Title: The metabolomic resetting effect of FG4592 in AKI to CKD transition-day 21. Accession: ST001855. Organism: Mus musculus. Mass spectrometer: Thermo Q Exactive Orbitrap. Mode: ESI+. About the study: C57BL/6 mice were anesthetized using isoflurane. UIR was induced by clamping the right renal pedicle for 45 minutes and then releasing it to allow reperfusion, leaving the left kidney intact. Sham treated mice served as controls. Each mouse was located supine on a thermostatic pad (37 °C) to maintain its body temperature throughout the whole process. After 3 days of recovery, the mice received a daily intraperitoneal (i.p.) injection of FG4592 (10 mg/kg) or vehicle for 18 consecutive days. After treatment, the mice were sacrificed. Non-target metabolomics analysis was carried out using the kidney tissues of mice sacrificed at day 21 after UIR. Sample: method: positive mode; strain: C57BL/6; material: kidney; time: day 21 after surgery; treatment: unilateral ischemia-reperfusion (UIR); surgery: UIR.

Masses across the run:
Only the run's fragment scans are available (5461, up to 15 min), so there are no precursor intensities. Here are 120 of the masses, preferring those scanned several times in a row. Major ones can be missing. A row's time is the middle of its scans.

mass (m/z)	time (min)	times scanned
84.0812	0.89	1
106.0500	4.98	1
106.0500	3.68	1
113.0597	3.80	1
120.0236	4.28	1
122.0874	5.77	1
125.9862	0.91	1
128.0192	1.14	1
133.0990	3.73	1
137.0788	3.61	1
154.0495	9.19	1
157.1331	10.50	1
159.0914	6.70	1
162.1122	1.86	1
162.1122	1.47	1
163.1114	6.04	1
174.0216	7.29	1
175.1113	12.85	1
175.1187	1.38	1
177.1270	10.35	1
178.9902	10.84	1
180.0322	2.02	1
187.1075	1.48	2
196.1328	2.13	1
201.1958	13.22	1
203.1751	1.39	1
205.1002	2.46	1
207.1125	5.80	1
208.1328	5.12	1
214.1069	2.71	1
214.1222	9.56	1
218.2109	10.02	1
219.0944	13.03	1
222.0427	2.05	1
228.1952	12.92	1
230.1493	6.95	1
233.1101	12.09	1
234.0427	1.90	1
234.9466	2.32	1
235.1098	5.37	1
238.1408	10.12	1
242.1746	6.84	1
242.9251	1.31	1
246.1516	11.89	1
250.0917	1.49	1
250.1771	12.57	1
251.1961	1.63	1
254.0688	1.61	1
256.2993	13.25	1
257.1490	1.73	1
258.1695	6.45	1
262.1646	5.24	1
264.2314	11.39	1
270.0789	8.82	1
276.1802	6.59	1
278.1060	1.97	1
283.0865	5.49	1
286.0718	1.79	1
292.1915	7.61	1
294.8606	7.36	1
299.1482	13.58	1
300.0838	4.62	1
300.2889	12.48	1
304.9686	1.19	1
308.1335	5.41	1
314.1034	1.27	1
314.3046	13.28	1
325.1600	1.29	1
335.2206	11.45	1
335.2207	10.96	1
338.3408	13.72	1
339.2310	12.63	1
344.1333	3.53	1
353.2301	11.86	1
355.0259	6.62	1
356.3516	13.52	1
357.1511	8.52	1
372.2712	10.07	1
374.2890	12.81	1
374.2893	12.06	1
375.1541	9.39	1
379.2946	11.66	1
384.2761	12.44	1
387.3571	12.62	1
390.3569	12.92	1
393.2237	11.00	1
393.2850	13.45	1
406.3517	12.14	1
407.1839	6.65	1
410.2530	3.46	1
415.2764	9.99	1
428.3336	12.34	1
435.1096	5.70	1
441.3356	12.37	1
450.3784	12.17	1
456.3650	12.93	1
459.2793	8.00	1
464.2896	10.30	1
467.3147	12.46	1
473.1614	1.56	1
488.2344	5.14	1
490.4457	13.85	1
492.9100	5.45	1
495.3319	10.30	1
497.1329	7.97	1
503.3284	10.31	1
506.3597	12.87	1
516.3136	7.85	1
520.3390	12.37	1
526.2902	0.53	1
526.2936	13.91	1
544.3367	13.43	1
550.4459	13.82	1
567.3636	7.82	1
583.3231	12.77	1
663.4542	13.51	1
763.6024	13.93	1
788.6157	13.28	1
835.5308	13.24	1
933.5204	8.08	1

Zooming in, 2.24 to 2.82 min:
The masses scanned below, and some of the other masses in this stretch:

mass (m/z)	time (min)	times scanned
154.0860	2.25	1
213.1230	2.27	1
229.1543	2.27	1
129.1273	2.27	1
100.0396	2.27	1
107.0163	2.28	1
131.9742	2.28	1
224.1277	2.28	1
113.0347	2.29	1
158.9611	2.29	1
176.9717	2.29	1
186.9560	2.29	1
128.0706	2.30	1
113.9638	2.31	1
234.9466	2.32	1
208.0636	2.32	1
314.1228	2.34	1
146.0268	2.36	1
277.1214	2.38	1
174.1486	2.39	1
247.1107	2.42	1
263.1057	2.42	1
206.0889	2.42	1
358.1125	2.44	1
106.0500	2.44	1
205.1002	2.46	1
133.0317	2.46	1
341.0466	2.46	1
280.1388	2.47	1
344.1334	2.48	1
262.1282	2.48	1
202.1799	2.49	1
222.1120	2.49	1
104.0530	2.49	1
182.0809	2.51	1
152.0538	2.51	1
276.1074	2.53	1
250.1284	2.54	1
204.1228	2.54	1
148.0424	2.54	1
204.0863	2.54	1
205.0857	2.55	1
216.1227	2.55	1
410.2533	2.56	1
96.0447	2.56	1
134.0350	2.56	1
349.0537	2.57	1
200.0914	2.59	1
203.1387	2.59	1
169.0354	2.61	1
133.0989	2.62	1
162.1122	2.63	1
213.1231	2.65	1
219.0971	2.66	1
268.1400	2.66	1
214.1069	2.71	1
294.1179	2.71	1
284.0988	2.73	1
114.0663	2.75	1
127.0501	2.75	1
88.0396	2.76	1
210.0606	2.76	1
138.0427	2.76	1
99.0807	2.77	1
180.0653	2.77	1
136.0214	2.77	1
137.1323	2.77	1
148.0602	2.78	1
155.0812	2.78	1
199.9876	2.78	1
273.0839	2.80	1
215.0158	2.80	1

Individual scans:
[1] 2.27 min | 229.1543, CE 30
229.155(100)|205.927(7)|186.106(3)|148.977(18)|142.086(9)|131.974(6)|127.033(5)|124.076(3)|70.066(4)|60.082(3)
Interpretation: Best ion formula, uncertain: C11H21N2O3+. This scan alone may not settle the call.

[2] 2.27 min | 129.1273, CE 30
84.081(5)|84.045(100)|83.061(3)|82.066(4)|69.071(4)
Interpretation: Best ion formula, uncertain: C8H17O+. This ion alone may not settle the call. Much of the strong signal is not assigned to this ion. The spectrum may be mixed.

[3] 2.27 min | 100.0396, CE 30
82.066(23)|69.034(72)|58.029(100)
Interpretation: Best ion formula, uncertain: C4H6NO2+. Estimated probability 0.63. The spectrum may be mixed.
Fragment ions: 58.029: C2H4NO+ loss of C2H2O

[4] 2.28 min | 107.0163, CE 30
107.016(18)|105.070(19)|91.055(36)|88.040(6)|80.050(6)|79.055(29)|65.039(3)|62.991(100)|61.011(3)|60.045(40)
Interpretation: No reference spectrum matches. Formula: undetermined. The spectrum may be mixed.

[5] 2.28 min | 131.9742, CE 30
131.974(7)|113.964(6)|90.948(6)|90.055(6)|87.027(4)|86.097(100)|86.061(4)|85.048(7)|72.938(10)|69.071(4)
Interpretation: Likely iron adduct ion: FeC2H6NO2+. Estimated probability 0.97. The spectrum may be mixed.

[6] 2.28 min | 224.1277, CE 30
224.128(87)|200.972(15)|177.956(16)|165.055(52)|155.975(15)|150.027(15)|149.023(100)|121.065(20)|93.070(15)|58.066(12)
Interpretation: Best ion formula, uncertain: C12H18NO3+.

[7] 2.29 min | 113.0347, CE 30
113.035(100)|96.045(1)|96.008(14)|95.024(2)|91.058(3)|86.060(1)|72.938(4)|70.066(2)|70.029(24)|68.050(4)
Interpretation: [M+H]+ of C4H4N2O2; best candidate, uncertain: Uracil, O=c1cc[nH]c(=O)[nH]1. Estimated probability 0.55.
Fragment ions: 113.035: precursor; 96.008: C4H2NO2+ loss of NH3; 95.024: C4H3N2O+ loss of H2O; 70.029: C3H4NO+ loss of HNCO
Chance of each structure for C4H4N2O2 [M+H]+: Uracil, O=c1cc[nH]c(=O)[nH]1, p=55%; none of these, p=45%

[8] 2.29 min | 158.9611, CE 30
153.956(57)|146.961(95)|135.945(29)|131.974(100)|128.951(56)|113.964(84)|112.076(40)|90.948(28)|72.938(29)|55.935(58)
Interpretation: Likely inorganic or metal-containing ion. Estimated probability 0.80.

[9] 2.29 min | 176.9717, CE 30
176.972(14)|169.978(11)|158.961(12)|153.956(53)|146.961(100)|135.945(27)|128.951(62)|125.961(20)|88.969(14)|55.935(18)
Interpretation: Likely inorganic or metal-containing ion. Estimated probability 0.80.

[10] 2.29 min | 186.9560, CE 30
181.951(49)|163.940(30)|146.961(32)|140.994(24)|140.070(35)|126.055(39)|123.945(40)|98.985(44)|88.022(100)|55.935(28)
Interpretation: Likely iron adduct ion: FeC4H5NO4+. Estimated probability 0.88. The spectrum may be mixed.

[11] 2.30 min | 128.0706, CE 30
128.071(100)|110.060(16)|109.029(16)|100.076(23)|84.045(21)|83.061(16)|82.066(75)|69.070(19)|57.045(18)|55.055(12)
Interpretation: Best ion formula, uncertain: C6H10NO2+. Estimated probability 0.81.
Fragment ions: 128.071: precursor; 110.060: C6H8NO+ loss of H2O; 100.076: C5H10NO+ loss of CO; 84.045: C4H6NO+ loss of C2H4O; 82.066: C5H8N+ loss of CH2O2; 69.070: C5H9+ loss of CHNO2; 55.055: C4H7+ loss of C2H3NO2

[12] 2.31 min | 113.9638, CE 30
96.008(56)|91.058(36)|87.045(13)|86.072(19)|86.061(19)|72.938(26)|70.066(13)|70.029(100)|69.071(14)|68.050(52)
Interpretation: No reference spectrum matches. Formula: undetermined. The spectrum may be mixed.

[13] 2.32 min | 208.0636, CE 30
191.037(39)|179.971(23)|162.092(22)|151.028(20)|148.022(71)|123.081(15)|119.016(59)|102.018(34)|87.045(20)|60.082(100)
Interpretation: Best ion formula, uncertain: C7H14NO4S+. This spectrum alone may not be enough to confirm it. Estimated probability 0.80.
Fragment ions: 191.037: C7H11O4S+ loss of NH3; 119.016: C4H7O2S+ loss of C3H7NO2; 87.045: C4H7O2+ loss of C3H7NO2S; 60.082: C3H10N+ loss of C4H4O4S
Chance of each structure for C7H13NO4S [M+H]+: Isobuteine, CC(CSCC(N)C(=O)O)C(=O)O, p=17%; 4-[(2R)-2-amino-2-carboxyethyl]sulfanylbutanoic acid, NC(CSCCCC(=O)O)C(=O)O (in silico), p=10%; none of these, p=73%

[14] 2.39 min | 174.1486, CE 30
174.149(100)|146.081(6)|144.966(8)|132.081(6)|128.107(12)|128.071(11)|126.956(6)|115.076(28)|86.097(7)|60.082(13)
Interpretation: Composition C9H20NO2+; not identified further. Estimated probability 0.99.
Fragment ions: 174.149: precursor; 128.107: C7H14NO+ loss of C2H6O; 115.076: C6H11O2+ loss of C3H9N; 86.097: C5H12N+ loss of C4H8O2; 60.082: C3H10N+ loss of C6H10O2
Chance of each structure for C9H20NO2 [M]+: [(2R)-2-hydroxy-4-oxohexyl]-trimethylazanium, CCC(=O)CC(O)C[N+](C)(C)C, p=38%; Muscarine, CC1OC(C[N+](C)(C)C)CC1O, p=7%; none of these, p=55%

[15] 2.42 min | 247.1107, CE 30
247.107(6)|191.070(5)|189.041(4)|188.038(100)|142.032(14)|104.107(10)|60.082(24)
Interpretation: Best ion formula, uncertain: C10H19N2O3S+. Estimated probability 0.51.
Fragment ions: 188.038: C7H10NO3S+ loss of C3H9N; 142.032: C6H8NOS+ loss of C4H11NO2; 104.107: C5H14NO+ loss of C5H5NO2S; 60.082: C3H10N+ loss of C7H9NO3S

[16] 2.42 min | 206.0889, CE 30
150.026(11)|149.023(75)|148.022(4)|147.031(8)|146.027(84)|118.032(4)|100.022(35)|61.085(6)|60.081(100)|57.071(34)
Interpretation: Composition C12H13O3+; not identified further. The selected precursor is its M+1 isotope peak. The spectrum may be mixed.

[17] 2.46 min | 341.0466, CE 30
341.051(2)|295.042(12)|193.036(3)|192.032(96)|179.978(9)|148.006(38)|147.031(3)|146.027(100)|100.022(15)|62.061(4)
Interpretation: Ion C10H17N2O7S2+, likely [M+H]+ of C10H16N2O7S2; structure open. Estimated probability 0.98. Class: Carboxylic acids and derivatives.
Fragment ions: 341.051: precursor; 295.042: C9H15N2O5S2+ loss of CH2O2; 192.032: C6H10NO4S+ loss of C4H7NO3S; 179.978: C4H6NO3S2+ loss of C6H11NO4; 148.006: C4H6NO3S+ loss of C6H11NO4S; 146.027: C5H8NO2S+ loss of C5H9NO5S; 100.022: C4H6NS+; 62.061: C2H8NO+

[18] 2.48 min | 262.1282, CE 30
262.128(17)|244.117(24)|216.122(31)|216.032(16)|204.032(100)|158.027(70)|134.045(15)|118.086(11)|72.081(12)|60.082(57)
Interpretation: Best ion formula, uncertain: C11H20NO6+. Much of the strong signal is not assigned to this ion.

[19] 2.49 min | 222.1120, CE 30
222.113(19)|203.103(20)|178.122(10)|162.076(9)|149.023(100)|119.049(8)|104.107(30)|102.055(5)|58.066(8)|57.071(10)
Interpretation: Composition C12H16NO3+; not identified further. This ion alone may not settle the call. Estimated probability 0.97.
Fragment ions: 222.113: precursor; 178.122: C11H16NO+ loss of CO2; 149.023: C8H5O3+ loss of C4H11N; 119.049: C8H7O+ loss of C4H9NO2; 102.055: C4H8NO2+ loss of C8H8O; 58.066: C3H8N+ loss of C9H8O3; 57.071: C4H9+ loss of C8H7NO3

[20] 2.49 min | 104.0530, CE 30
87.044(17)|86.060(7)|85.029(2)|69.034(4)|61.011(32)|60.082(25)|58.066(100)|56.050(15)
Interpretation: Ion C4H10NS+, likely [M+H]+ of C4H9NS; structure open. This scan alone may not settle the call. Estimated probability 0.88. The spectrum may be mixed.
Fragment ions: 61.011: C2H5S+ loss of C2H5N; 60.082: C3H10N+ loss of CS; 58.066: C3H8N+ loss of CH2S; 56.050: C3H6N+ loss of CH4S
Chance of each structure for C4H9NS [M+H]+: Thiomorpholine, C1CSCCN1, p=9%; 2-methyl-1,3-thiazolidine, CC1NCCS1, p=3%; none of these, p=88%

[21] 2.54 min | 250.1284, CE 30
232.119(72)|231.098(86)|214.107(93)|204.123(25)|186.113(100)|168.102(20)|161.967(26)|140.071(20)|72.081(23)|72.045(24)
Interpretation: Best ion formula, uncertain: C10H20NO6+. Estimated probability 0.82.
Fragment ions: 232.119: C10H18NO5+ loss of H2O; 214.107: C10H16NO4+ loss of 2 H2O; 204.123: C9H18NO4+ loss of CH2O2; 186.113: C9H16NO3+ loss of CH2O2 + H2O; 168.102: C9H14NO2+; 140.071: C7H10NO2+; 72.081: C4H10N+ loss of C6H10O6; 72.045: C3H6NO+ loss of C7H14O5

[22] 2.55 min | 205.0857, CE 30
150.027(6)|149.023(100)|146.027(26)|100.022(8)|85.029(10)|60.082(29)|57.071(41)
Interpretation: Composition C12H13O3+; not identified further. Estimated probability 0.99.
Fragment ions: 149.023: C8H5O3+ loss of C4H8; 85.029: C4H5O2+ loss of C8H8O; 57.071: C4H9+ loss of C8H4O3
Chance of each structure for C12H14O4 [M+H-H2O]+: Monobutyl phthalate, CCCCOC(=O)c1ccccc1C(=O)O, p=17%; none of these, p=83%

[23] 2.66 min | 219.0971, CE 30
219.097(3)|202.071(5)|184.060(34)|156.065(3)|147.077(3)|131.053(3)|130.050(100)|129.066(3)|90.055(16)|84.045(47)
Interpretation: Ion C8H15N2O5+, likely [M+H]+ of C8H14N2O5; structure open. Estimated probability 0.98.
Fragment ions: 219.097: precursor; 202.071: C8H12NO5+ loss of NH3; 184.060: C8H10NO4+ loss of H2O + NH3; 130.050: C5H8NO3+ loss of C3H7NO2; 90.055: C3H8NO2+ loss of C5H7NO3; 84.045: C4H6NO+ loss of C4H9NO4
Chance of each structure for C8H14N2O5 [M+H]+: N-lactoylglutamine, CC(O)C(=O)NC(CCC(N)=O)C(=O)O, p=49%; none of these, p=51%

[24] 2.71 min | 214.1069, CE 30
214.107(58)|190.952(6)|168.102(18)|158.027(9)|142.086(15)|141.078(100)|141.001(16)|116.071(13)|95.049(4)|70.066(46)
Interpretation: Ion C10H16NO4+, likely [M+H]+ of C10H15NO4; structure open. Estimated probability 0.94. Class: Carboxylic acids and derivatives.
Fragment ions: 214.107: precursor; 168.102: C9H14NO2+ loss of CH2O2; 142.086: C7H12NO2+ loss of C3H4O2; 116.071: C5H10NO2+ loss of C5H6O2; 95.049: C6H7O+ loss of C4H9NO3; 70.066: C4H8N+ loss of C6H8O4

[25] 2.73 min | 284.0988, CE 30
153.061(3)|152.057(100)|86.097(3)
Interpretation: Ion C10H14N5O5+, likely [M+H]+ of C10H13N5O5; structure open. Estimated probability 0.96.
Fragment ions: 152.057: C5H6N5O+ loss of C5H8O4
Chance of each structure for C10H13N5O5 [M+H]+: Guanosine, Nc1nc2c(ncn2C2OC(CO)C(O)C2O)c(=O)[nH]1, p=13%; Nc1c2ncn(C3OC(CO)C(O)C3O)c2nc[n+]1[O-], p=5%; none of these, p=82%

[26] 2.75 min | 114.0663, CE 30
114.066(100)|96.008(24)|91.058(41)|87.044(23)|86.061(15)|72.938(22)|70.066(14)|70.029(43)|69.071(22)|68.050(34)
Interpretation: Best ion formula, uncertain: C4H8N3O+. This spectrum alone may not be enough to confirm it. The spectrum may be mixed.

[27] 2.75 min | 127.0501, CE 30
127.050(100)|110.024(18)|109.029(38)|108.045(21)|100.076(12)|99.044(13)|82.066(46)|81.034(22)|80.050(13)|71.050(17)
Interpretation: Ion C5H7N2O2+, likely [M+H]+ of C5H6N2O2; structure open. The spectrum may be mixed.

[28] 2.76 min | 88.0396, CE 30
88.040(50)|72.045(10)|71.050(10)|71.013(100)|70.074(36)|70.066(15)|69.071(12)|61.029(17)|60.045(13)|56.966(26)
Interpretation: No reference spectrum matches. Formula: undetermined. Precursor loses NH3 to 71.013. By mass alone: 72.045 C3H6NO+, 71.013 C3H3O2+. The spectrum may be mixed.

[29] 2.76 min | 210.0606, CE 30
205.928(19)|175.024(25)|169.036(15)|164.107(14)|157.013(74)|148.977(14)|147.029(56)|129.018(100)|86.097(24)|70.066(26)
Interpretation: Composition C6H12NO7+; not identified further. Estimated probability 1.00.
Fragment ions: 175.024: C6H7O6+ loss of H2O + NH3; 157.013: C6H5O5+ loss of 2 H2O + NH3; 147.029: C5H7O5+ loss of CH5NO2; 129.018: C5H5O4+

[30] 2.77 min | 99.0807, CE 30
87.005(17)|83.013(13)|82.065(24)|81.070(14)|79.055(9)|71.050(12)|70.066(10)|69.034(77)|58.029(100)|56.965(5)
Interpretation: Best ion formula, uncertain: C6H11O+. The spectrum may be mixed.

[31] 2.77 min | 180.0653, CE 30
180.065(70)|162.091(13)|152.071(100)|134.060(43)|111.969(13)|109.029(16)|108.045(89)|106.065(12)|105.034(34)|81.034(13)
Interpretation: Ion C9H10NO3+, likely [M+H]+ of C9H9NO3; structure open. Estimated probability 0.75.
Fragment ions: 180.065: precursor; 152.071: C8H10NO2+ loss of CO; 134.060: C8H8NO+ loss of CH2O2; 109.029: C6H5O2+ loss of C3H5NO; 108.045: C6H6NO+ loss of C3H4O2; 106.065: C7H8N+ loss of C2H2O3; 105.034: C7H5O+ loss of C2H5NO2; 81.034: C5H5O+ loss of C4H5NO2
Chance of each structure for C9H9NO3 [M+H]+: Hippuric acid, O=C(O)CNC(=O)c1ccccc1, p=10%; CC1C(=O)OCc2ccc(C=O)n21, p=10%; N-(3,4-dihydroxyphenyl)prop-2-enamide, C=CC(=O)Nc1ccc(O)c(O)c1, p=4%; none of these, p=76%

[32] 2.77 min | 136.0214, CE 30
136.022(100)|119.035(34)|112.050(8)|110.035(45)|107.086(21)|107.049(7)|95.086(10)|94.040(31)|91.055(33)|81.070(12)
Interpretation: Best ion formula, uncertain: C7H6NS+. This spectrum alone may not be enough to confirm it. The spectrum may be mixed.

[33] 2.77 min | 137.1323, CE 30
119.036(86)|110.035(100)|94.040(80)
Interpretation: Best ion formula, uncertain: C10H17+. This scan alone may not settle the call. The spectrum may be mixed.

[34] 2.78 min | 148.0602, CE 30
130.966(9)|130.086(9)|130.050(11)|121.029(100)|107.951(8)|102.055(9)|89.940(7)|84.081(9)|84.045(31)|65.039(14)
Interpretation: Composition C5H10NO4+; not identified further. Much of the strong signal is not assigned to this ion. The spectrum may be mixed.

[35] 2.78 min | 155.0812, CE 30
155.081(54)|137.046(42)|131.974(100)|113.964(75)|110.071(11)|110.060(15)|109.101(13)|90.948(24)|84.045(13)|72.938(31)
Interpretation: Best ion formula, uncertain: C7H11N2O2+. This ion alone may not settle the call. Much of the strong signal is not assigned to this ion. The spectrum may be mixed.

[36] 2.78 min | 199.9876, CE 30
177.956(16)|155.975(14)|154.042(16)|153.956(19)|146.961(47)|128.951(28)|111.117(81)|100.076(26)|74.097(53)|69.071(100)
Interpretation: Likely iron adduct ion: FeC5H8N2O3+. Estimated probability 0.96.

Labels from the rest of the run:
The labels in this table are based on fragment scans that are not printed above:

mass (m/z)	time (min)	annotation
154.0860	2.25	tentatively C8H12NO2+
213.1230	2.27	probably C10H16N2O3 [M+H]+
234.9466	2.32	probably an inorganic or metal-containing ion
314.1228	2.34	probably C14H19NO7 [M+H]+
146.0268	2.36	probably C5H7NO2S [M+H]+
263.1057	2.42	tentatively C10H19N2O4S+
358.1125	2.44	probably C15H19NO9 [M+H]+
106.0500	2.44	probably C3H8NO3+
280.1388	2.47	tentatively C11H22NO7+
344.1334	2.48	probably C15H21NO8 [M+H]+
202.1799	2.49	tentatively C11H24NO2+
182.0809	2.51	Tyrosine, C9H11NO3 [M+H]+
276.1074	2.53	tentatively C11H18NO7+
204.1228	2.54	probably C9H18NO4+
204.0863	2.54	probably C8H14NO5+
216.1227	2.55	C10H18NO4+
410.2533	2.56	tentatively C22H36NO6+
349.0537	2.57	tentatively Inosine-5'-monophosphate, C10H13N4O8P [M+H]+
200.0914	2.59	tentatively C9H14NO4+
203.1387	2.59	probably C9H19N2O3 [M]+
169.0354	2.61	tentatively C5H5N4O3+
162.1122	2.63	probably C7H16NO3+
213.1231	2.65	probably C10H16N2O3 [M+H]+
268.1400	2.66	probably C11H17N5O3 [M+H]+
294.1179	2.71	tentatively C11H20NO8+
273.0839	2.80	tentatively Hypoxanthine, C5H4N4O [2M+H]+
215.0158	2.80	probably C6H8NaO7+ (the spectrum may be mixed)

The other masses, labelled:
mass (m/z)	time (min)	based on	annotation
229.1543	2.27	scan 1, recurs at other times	tentatively C11H21N2O3+ (perhaps background, or a peak's tail)
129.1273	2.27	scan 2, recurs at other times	tentatively C8H17O+ (the spectrum may be mixed) (perhaps background, or a peak's tail)
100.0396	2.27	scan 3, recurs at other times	tentatively C4H6NO2+ (the spectrum may be mixed) (perhaps background, or a peak's tail)
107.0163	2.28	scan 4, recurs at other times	unlabelled (perhaps background, or a peak's tail)
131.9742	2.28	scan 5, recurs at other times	probably an iron adduct ion (perhaps background, or a peak's tail)
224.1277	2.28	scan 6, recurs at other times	tentatively C12H18NO3+ (perhaps background, or a peak's tail)
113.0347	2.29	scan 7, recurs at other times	tentatively Uracil, C4H4N2O2 [M+H]+ (perhaps background, or a peak's tail)
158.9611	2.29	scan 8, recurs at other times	probably an inorganic or metal-containing ion (perhaps background, or a peak's tail)
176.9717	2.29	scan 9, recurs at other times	probably an inorganic or metal-containing ion (perhaps background, or a peak's tail)
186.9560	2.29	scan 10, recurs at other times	probably an iron adduct ion (perhaps background, or a peak's tail)
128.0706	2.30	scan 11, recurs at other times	tentatively C6H10NO2+ (perhaps background, or a peak's tail)
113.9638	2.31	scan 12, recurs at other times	unlabelled (perhaps background, or a peak's tail)
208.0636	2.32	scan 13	tentatively C7H14NO4S+
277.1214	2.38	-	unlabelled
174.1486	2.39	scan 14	C9H20NO2+
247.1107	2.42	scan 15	tentatively C10H19N2O3S+
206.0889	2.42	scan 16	perhaps an isotope peak of C12H13O3+
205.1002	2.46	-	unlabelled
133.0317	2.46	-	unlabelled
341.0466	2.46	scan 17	probably C10H16N2O7S2 [M+H]+
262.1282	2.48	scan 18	tentatively C11H20NO6+ (the spectrum may be mixed)
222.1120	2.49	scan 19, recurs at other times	probably C12H16NO3+ (perhaps background, or a peak's tail)
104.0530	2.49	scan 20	probably C4H9NS [M+H]+ (the spectrum may be mixed)
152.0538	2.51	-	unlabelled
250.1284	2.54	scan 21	tentatively C10H20NO6+
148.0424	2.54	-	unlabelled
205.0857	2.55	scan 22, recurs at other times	C12H13O3+ (perhaps background, or a peak's tail)
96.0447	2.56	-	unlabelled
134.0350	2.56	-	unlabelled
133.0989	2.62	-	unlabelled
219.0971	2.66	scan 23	probably C8H14N2O5 [M+H]+
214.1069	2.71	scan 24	probably C10H15NO4 [M+H]+
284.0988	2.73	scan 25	probably C10H13N5O5 [M+H]+
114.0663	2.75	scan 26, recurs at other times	tentatively C4H8N3O+ (the spectrum may be mixed) (perhaps background, or a peak's tail)
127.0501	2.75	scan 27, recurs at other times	probably C5H6N2O2 [M+H]+ (the spectrum may be mixed) (perhaps background, or a peak's tail)
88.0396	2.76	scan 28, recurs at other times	unlabelled (perhaps background, or a peak's tail)
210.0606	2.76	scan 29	C6H12NO7+
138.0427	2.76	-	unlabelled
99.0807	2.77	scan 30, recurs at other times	tentatively C6H11O+ (the spectrum may be mixed) (perhaps background, or a peak's tail)
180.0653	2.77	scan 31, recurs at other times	probably C9H9NO3 [M+H]+ (perhaps background, or a peak's tail)
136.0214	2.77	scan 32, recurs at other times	tentatively C7H6NS+ (the spectrum may be mixed) (perhaps background, or a peak's tail)
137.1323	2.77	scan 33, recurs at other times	tentatively C10H17+ (the spectrum may be mixed) (perhaps background, or a peak's tail)
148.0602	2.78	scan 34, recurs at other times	probably C5H10NO4+ (the spectrum may be mixed) (perhaps background, or a peak's tail)
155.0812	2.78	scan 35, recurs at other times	tentatively C7H11N2O2+ (the spectrum may be mixed) (perhaps background, or a peak's tail)
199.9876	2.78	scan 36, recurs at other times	probably an iron adduct ion (perhaps background, or a peak's tail)